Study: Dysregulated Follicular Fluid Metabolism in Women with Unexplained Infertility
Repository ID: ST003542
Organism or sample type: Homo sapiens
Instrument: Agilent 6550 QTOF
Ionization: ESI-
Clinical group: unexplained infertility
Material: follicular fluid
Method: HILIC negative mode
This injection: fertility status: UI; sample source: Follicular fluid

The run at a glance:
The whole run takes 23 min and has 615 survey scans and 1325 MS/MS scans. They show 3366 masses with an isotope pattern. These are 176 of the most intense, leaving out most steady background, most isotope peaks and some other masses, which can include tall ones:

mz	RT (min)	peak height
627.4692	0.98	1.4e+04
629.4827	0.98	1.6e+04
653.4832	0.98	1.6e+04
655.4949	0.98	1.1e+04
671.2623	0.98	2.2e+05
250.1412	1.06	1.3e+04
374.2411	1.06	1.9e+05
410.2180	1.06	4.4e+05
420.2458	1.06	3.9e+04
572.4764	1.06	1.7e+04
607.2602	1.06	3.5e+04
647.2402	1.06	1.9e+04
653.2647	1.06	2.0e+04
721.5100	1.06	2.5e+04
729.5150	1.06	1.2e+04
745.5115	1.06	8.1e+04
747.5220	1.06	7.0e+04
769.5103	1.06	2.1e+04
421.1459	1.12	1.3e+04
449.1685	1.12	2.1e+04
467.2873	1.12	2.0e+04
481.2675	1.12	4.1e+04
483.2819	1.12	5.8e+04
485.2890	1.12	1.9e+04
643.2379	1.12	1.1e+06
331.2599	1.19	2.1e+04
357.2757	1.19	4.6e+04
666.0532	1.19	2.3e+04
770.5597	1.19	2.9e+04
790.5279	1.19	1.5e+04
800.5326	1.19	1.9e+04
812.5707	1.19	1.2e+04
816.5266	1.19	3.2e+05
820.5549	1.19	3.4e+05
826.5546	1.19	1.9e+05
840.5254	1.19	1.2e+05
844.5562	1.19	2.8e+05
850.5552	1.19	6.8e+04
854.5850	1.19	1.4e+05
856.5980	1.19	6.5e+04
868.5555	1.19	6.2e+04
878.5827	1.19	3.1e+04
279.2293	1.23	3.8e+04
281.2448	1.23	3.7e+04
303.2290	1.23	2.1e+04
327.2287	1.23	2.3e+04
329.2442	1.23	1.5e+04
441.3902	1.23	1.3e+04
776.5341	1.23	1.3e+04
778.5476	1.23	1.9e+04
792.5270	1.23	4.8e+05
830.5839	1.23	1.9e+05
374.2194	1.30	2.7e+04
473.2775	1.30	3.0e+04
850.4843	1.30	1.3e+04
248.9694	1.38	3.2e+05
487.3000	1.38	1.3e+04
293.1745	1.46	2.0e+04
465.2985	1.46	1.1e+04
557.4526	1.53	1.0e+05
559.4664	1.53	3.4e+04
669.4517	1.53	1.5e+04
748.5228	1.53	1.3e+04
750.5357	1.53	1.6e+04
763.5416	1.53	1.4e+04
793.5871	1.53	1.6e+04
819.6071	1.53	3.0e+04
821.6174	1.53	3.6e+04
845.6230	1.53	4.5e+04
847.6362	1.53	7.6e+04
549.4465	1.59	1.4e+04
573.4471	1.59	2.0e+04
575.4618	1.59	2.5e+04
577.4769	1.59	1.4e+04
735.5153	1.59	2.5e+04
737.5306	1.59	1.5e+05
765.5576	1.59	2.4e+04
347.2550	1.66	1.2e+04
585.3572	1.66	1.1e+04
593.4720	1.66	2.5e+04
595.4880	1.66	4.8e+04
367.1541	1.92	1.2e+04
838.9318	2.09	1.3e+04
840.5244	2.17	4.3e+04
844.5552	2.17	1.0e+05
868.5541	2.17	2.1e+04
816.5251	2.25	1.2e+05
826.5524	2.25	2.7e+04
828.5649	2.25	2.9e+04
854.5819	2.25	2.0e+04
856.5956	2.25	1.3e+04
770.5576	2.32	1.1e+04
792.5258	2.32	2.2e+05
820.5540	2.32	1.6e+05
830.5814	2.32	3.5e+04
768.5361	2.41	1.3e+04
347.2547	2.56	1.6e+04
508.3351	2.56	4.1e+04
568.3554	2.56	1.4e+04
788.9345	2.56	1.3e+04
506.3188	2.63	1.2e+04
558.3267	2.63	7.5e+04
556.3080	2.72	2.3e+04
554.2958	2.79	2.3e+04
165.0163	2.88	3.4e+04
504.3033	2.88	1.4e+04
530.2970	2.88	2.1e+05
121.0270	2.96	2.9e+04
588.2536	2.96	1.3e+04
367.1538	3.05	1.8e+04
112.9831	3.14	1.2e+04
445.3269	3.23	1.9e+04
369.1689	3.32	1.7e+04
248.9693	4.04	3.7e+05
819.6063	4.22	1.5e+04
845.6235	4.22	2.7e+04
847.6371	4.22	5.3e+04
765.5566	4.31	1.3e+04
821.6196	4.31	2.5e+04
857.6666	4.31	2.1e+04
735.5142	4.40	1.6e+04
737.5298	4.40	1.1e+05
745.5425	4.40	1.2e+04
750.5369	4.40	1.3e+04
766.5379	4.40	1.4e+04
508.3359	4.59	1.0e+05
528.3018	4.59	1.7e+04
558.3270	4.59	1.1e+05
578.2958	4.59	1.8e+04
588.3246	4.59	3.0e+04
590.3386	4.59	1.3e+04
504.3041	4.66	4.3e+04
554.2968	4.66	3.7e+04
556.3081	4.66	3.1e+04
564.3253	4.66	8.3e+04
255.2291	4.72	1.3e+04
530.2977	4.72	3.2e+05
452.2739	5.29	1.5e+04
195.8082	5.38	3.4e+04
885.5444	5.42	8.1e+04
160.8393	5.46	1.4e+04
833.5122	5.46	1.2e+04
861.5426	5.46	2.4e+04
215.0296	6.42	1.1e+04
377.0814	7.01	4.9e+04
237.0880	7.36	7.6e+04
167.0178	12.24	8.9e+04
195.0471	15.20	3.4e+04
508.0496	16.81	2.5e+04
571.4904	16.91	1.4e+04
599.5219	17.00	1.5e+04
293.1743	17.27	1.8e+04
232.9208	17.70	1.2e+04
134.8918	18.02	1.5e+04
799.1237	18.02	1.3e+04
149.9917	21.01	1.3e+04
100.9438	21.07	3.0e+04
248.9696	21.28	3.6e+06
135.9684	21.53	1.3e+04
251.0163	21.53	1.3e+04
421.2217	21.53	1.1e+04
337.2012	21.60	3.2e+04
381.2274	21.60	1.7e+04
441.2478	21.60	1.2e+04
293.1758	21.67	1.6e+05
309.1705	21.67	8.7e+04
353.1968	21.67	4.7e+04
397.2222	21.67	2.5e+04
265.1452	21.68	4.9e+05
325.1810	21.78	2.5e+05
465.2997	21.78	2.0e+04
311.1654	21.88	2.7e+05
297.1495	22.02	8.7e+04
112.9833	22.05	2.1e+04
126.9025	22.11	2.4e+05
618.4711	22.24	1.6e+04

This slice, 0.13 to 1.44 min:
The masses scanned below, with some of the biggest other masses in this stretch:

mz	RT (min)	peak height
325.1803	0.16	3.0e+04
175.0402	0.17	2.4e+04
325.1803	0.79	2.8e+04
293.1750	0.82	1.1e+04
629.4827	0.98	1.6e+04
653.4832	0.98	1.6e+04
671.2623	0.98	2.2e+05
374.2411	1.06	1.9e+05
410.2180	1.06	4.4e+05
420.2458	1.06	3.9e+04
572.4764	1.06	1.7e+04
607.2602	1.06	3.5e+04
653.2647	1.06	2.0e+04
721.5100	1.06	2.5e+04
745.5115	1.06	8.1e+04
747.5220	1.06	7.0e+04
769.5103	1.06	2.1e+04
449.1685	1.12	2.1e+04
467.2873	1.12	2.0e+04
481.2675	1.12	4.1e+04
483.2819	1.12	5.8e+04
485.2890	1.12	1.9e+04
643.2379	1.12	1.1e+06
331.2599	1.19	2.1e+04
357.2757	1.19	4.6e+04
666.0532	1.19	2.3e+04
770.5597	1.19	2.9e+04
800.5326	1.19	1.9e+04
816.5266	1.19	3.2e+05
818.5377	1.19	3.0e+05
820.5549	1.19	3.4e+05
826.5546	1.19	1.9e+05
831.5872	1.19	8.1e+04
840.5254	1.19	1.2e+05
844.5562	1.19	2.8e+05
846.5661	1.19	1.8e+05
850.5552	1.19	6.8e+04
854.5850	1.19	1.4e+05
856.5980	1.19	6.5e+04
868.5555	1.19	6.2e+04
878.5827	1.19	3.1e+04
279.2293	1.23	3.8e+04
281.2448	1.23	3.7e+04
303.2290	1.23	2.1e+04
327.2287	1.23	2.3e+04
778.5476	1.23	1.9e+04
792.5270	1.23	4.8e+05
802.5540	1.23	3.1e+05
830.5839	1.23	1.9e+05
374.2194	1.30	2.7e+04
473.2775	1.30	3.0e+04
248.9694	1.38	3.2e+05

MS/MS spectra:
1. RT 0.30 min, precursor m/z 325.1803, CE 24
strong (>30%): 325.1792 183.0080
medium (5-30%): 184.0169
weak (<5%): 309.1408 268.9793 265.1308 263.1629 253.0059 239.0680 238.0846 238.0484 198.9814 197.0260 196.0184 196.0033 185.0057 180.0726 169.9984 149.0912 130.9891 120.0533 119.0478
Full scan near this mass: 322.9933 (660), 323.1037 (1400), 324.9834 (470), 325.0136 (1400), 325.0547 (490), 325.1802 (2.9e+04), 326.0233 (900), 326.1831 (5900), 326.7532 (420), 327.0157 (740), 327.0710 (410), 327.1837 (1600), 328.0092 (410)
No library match. Formula candidates: C21H25O3-, score 0.16.

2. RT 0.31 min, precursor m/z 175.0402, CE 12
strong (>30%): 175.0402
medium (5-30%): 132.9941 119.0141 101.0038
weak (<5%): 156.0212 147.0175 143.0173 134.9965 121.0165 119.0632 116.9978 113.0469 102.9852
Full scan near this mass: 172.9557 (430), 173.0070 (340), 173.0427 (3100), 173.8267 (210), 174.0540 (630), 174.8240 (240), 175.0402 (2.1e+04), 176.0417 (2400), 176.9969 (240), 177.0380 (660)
Likely calcium adduct ion: CaC4H11N2O3-. This scan alone may not settle the call.

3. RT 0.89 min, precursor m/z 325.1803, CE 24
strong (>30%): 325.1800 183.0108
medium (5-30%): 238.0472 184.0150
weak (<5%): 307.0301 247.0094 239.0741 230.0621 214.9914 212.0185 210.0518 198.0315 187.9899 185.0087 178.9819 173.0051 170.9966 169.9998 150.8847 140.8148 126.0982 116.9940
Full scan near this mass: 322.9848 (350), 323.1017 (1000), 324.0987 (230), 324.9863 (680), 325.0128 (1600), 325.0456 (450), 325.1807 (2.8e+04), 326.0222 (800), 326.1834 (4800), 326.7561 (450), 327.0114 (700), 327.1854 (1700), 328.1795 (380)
C18H29O3S-; most likely C18H30O3S as [M-H]-. No structure assigned. Class: Benzene and substituted derivatives. This scan alone may not settle the call.
Fragment ions:
  183.0108: C8H7O3S-
  325.1800: C18H29O3S- (precursor)
Possible structures for C18H30O3S [M-H]- (probability):
  21% 4-dodecan-6-ylbenzenesulfonic acid, CCCCCCC(CCCCC)c1ccc(S(=O)(=O)O)cc1
  12% 4-dodecan-3-ylbenzenesulfonic acid, CCCCCCCCCC(CC)c1ccc(S(=O)(=O)O)cc1
  10% 4-dodecan-5-ylbenzenesulfonic acid, CCCCCCCC(CCCC)c1ccc(S(=O)(=O)O)cc1
  4% Dodecylbenzenesulfonic acid, CCCCCCCCCCCCc1ccc(S(=O)(=O)O)cc1
  3% 4-dodecan-4-ylbenzenesulfonic acid, CCCCCCCCC(CCC)c1ccc(S(=O)(=O)O)cc1
  50% something else

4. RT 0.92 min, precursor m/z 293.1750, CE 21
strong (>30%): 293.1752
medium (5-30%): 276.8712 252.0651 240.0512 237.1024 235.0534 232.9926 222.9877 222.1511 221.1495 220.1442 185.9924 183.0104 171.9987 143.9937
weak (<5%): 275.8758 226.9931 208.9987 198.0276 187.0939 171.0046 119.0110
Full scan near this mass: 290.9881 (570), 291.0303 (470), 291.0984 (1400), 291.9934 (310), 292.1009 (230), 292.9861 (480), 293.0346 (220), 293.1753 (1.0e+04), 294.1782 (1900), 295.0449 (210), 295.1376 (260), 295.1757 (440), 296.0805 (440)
Best ion formula, uncertain: C17H25O4-. This scan alone may not settle the call.

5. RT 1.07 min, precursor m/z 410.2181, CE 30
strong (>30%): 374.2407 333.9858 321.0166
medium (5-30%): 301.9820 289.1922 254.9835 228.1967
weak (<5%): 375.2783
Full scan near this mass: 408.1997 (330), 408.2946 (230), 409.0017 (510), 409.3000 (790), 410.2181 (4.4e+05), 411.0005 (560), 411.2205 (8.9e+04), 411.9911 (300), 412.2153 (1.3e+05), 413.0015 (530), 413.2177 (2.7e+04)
Best ion formula, uncertain: C21H33ClN3O3-. Another ion of the same compound would help confirm this.

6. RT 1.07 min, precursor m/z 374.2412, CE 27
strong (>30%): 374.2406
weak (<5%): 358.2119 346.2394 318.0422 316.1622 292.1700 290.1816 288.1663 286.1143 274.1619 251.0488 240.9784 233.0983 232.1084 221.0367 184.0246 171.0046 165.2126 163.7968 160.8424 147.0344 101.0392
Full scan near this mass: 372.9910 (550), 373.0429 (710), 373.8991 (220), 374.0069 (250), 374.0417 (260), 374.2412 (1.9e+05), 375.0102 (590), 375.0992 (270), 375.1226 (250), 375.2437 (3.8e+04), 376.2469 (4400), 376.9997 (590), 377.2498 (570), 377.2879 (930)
Appears at about the same time as scan 5, and the two masses fit one molecule, C21H33N3O3, as [M+Cl]- there and [M-H]- here. The ion is then C21H32N3O3-.

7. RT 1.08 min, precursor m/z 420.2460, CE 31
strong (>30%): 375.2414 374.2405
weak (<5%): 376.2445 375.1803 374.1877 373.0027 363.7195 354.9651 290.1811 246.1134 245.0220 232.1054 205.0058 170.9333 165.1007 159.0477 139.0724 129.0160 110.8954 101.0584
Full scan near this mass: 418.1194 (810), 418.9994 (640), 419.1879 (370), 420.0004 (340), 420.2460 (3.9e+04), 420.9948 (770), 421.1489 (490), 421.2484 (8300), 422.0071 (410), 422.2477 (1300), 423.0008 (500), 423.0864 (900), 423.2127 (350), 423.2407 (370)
Comes out with scan 5, and the two masses fit one molecule, C21H33N3O3, as [M+Cl]- there and [M+HCOO]- here. That would make the ion C22H34N3O5-.
Fragment ions:
  374.2405: C21H32N3O3- loss of CH2O2

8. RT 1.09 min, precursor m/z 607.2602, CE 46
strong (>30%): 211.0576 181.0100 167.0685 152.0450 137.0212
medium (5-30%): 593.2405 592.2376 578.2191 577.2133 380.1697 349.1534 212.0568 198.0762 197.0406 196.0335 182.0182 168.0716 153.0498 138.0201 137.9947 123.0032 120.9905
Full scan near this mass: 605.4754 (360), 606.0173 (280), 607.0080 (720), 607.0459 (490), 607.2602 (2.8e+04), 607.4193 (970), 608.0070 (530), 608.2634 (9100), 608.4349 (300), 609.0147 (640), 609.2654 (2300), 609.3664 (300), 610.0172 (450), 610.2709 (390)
Ion formula C33H39N2O9-; adduct and structure open. This scan alone may not settle the call.

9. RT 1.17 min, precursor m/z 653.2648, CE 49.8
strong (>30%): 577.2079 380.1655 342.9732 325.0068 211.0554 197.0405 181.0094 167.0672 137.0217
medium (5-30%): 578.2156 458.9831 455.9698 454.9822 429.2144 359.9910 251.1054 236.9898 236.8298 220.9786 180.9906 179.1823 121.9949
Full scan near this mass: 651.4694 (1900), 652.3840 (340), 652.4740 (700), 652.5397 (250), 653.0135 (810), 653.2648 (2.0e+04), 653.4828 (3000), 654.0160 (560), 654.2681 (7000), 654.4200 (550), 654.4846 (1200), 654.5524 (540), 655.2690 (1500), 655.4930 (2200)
Ion formula C34H41N2O11-; adduct and structure open. This scan alone may not settle the call.

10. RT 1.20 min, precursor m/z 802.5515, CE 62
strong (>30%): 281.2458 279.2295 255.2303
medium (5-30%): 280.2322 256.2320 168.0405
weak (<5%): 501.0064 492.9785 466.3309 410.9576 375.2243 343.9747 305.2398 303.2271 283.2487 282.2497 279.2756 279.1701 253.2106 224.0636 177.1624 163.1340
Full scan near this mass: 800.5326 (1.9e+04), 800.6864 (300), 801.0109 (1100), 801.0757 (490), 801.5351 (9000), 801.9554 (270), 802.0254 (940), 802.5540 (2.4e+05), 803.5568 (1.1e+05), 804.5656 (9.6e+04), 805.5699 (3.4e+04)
[M+HCOO]- of PC 34:2, C42H80NO8P.
Fragment ions:
  168.0405: C8H8O4-•
  255.2303: C16H31O2-
  279.2295: C18H31O2-
  281.2458: C18H33O2-

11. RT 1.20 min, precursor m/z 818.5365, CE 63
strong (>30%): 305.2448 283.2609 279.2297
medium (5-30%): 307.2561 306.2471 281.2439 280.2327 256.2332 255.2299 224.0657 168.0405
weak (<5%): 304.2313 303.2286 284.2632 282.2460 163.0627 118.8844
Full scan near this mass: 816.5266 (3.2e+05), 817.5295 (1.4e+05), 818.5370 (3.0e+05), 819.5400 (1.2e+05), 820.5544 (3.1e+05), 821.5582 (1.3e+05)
Best ion formula, uncertain: C44H82ClNO8P-.
Fragment ions:
  168.0405: C8H8O4-•
  255.2299: C16H31O2-
  279.2297: C18H31O2-
  283.2609: C18H35O2-
  305.2448: C20H33O2-

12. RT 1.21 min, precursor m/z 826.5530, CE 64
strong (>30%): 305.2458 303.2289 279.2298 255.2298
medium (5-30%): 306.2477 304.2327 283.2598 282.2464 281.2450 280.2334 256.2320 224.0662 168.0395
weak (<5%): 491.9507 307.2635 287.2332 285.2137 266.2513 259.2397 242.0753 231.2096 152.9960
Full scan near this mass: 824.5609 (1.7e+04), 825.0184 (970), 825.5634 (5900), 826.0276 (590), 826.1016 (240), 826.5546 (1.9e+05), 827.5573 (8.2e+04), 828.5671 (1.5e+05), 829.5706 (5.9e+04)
C45H81NO10P-; most likely C44H80NO8P as [M+HCOO]-. No structure assigned.
Fragment ions:
  224.0662: C7H15NO5P-
  255.2298: C16H31O2-
  279.2298: C18H31O2-
  281.2450: C18H33O2-
  303.2289: C20H31O2-
  305.2458: C20H33O2-
  307.2635: C20H35O2-

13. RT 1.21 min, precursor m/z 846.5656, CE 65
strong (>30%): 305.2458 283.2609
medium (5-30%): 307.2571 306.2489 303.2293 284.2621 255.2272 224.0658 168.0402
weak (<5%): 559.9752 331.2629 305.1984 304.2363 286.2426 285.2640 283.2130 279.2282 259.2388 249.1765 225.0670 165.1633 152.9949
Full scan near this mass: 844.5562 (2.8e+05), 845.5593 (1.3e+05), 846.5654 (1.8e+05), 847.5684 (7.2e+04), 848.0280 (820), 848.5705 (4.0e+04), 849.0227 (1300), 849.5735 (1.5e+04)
A weak lead: PC 40:7;O, C48H82NO9P, [M-H]-.
Fragment ions:
  283.2609: C18H35O2-
  303.2293: C20H31O2-
  305.2458: C20H33O2-

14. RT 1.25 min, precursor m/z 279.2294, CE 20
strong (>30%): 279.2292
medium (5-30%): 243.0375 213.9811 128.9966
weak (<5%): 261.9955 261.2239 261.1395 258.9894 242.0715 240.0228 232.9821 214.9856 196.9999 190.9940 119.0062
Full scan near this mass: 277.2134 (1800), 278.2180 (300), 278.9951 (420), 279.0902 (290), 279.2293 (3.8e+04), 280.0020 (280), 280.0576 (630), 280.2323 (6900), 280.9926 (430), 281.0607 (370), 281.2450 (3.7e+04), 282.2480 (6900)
Comes out with scan 10, which has this ion among its fragments, so it may be a piece broken off in the ion source. Going by this scan only: Best ion formula, uncertain: C18H31O2-. May be an in-source fragment.

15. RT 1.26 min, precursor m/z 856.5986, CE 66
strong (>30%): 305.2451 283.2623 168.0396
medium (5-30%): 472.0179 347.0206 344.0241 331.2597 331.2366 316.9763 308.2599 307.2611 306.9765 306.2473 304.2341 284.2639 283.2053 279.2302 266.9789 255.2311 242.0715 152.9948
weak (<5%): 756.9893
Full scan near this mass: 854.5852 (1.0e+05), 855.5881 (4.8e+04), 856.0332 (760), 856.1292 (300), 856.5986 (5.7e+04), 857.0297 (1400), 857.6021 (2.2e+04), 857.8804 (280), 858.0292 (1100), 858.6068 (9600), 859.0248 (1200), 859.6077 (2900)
C47H87NO10P-; most likely C46H86NO8P as [M+HCOO]-. No structure assigned. Class: Glycerophospholipids.
Fragment ions:
  152.9948: C3H6O5P-
  255.2311: C16H31O2-
  279.2302: C18H31O2-
  283.2053: C20H27O-
  283.2623: C18H35O2-
  305.2451: C20H33O2-
  307.2611: C20H35O2-
  331.2366: C18H36O3P-
  331.2597: C22H35O2-

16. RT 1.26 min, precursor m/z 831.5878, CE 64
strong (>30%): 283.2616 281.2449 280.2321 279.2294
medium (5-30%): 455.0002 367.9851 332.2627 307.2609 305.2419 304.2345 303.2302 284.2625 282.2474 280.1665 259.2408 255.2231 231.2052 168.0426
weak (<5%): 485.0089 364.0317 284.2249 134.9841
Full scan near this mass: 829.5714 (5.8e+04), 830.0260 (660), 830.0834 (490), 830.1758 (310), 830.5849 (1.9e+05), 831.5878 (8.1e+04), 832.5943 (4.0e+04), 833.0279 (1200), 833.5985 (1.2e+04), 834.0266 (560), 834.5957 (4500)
Best ion formula, uncertain: C45H85NO10P-.

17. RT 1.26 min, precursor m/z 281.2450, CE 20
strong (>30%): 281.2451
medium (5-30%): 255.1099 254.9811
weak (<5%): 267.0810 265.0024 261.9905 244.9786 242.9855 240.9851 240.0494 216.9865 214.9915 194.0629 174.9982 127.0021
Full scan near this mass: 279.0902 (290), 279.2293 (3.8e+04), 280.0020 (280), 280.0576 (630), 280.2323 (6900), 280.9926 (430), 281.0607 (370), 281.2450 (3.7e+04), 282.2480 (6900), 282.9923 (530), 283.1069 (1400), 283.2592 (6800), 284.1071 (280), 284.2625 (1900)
Elutes with scan 10, whose fragments include this mass, so it may be a piece broken off in the ion source. From this scan alone: Best ion formula, uncertain: C18H33O2-. May be an in-source fragment.

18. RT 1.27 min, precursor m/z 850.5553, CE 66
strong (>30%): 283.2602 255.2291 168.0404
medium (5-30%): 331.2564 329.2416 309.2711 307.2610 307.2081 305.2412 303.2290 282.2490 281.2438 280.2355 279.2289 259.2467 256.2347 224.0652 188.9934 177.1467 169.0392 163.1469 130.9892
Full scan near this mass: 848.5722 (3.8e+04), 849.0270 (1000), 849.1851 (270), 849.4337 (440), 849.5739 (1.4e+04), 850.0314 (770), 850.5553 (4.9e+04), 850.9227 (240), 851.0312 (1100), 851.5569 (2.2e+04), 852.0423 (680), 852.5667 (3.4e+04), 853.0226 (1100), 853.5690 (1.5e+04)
Best ion formula, uncertain: C47H81NO10P-. Some main peaks are unassigned, so the spectrum may be mixed.

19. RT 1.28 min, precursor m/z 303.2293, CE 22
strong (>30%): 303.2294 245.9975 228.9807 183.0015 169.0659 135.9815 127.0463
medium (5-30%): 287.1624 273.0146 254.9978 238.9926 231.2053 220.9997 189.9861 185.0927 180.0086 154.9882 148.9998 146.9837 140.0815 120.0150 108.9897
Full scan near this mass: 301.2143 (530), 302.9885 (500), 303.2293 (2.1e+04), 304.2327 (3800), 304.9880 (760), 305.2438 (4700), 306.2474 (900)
Best ion formula, uncertain: C20H31O2-. May be an in-source fragment. Some main peaks are unassigned, so the spectrum may be mixed.

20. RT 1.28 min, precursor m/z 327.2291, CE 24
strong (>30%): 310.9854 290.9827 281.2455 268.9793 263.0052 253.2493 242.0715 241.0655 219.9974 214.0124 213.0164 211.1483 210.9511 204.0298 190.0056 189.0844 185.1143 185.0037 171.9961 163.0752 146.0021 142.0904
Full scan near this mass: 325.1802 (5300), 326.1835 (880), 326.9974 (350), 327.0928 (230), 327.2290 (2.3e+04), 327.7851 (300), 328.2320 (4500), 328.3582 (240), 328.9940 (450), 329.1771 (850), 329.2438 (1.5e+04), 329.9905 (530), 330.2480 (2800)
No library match. No formula scored well.

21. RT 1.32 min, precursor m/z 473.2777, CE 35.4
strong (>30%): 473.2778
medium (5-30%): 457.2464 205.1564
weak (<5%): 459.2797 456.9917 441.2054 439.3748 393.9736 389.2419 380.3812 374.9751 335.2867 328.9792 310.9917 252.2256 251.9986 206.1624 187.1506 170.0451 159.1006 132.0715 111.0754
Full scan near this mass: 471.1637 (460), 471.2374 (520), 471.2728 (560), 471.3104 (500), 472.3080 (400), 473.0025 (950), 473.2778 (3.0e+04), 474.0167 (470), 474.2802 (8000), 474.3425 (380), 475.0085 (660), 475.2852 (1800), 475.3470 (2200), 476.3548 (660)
Best ion formula, uncertain: C28H42O4P-. This scan alone may not settle the call.

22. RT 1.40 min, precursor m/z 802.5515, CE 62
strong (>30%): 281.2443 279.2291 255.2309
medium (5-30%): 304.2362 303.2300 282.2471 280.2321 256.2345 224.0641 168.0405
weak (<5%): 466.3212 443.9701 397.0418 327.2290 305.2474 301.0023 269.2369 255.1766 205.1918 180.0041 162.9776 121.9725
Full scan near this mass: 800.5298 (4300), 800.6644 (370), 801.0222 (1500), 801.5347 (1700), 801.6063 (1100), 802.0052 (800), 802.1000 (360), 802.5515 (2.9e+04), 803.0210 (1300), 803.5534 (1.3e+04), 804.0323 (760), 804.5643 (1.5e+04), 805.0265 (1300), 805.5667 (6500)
[M+HCOO]- of PC 34:2, C42H80NO8P.
Fragment ions:
  168.0405: C8H8O4-•
  255.2309: C16H31O2-
  279.2291: C18H31O2-
  303.2300: C20H31O2-
  305.2474: C20H33O2-

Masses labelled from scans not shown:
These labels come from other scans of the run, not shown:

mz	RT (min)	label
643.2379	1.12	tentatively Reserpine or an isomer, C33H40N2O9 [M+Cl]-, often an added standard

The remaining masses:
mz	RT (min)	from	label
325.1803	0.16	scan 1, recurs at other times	unlabelled (perhaps background, or a peak's tail)
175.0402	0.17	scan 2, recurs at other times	probably a calcium adduct ion (perhaps background, or a peak's tail)
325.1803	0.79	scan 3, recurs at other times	probably C18H30O3S [M-H]- (perhaps background, or a peak's tail)
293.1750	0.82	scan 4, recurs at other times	tentatively C17H25O4- (perhaps background, or a peak's tail)
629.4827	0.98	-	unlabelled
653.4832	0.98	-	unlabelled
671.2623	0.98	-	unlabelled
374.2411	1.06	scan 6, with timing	probably [M-H]- of the molecule that gives 410.2180 (tentatively C21H33N3O3)
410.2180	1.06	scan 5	tentatively C21H33ClN3O3-, which with 374.2411 and 420.2458 fits [M+Cl]- of C21H33N3O3
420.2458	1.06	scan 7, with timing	probably [M+HCOO]- of the molecule that gives 410.2180 (tentatively C21H33N3O3)
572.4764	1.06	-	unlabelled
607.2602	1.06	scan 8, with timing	probably [M-H]- of the molecule that gives 643.2379 (tentatively Reserpine or an isomer), often an added standard
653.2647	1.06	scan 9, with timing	probably [M+HCOO]- of the molecule that gives 643.2379 (tentatively Reserpine or an isomer), often an added standard
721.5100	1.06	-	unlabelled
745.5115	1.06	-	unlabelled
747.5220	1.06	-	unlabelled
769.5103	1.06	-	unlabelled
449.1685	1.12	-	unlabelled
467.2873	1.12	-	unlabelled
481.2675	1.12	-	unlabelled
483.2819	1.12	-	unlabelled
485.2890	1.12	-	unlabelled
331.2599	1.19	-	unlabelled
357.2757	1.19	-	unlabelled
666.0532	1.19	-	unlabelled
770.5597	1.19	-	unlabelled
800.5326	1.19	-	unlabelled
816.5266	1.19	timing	probably [M+Cl]- of the molecule that gives 826.5546 (C44H80NO8P)
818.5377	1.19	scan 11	tentatively C44H82ClNO8P-
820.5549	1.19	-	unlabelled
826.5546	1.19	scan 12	probably C44H80NO8P [M+HCOO]-
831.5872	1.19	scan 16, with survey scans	probably an isotope peak of 830.5839
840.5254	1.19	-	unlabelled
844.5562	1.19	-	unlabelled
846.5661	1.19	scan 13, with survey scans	probably an isotope peak of 844.5562, and not the ion that its scan alone suggests
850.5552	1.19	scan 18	tentatively C47H81NO10P- (the spectrum may be mixed)
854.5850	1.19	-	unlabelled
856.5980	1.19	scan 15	probably C46H86NO8P [M+HCOO]-
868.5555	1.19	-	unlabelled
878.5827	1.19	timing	probably [M-H+HCOONa]- of the molecule that gives 856.5980 (C46H86NO8P)
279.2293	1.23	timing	probably an in-source fragment of the molecule that gives 802.5540 (PC 34:2)
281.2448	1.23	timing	probably an in-source fragment of the molecule that gives 802.5540 (PC 34:2)
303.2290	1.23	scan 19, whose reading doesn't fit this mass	unlabelled
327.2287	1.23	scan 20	unlabelled
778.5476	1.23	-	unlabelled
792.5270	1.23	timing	probably [M+Cl]- of the molecule that gives 802.5540 (PC 34:2)
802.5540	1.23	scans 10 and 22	PC 34:2, C42H80NO8P [M+HCOO]-
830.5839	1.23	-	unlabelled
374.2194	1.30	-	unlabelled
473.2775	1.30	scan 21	tentatively C28H42O4P-
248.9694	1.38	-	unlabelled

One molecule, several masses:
- At 1.06 min, 3 masses probably come from one molecule, C21H33N3O3: 410.2180 [M+Cl]-, 374.2411 [M-H]- and 420.2458 [M+HCOO]-.
- At 1.12 min, 3 masses probably come from one molecule, tentatively Reserpine or an isomer (C33H40N2O9), often an added standard: 643.2379 [M+Cl]-, 607.2602 [M-H]- and 653.2647 [M+HCOO]-.
- At 1.19 min, 2 masses probably come from one molecule, C44H80NO8P: 826.5546 [M+HCOO]- and 816.5266 [M+Cl]-.
- At 1.19 min, 2 masses probably come from one molecule, C46H86NO8P: 856.5980 [M+HCOO]- and 878.5827 [M-H+HCOONa]-.
- At 1.23 min, 4 masses probably come from one molecule, PC 34:2 (C42H80NO8P): 802.5540 [M+HCOO]-, 792.5270 [M+Cl]-, 279.2293 fragment and 281.2448 fragment.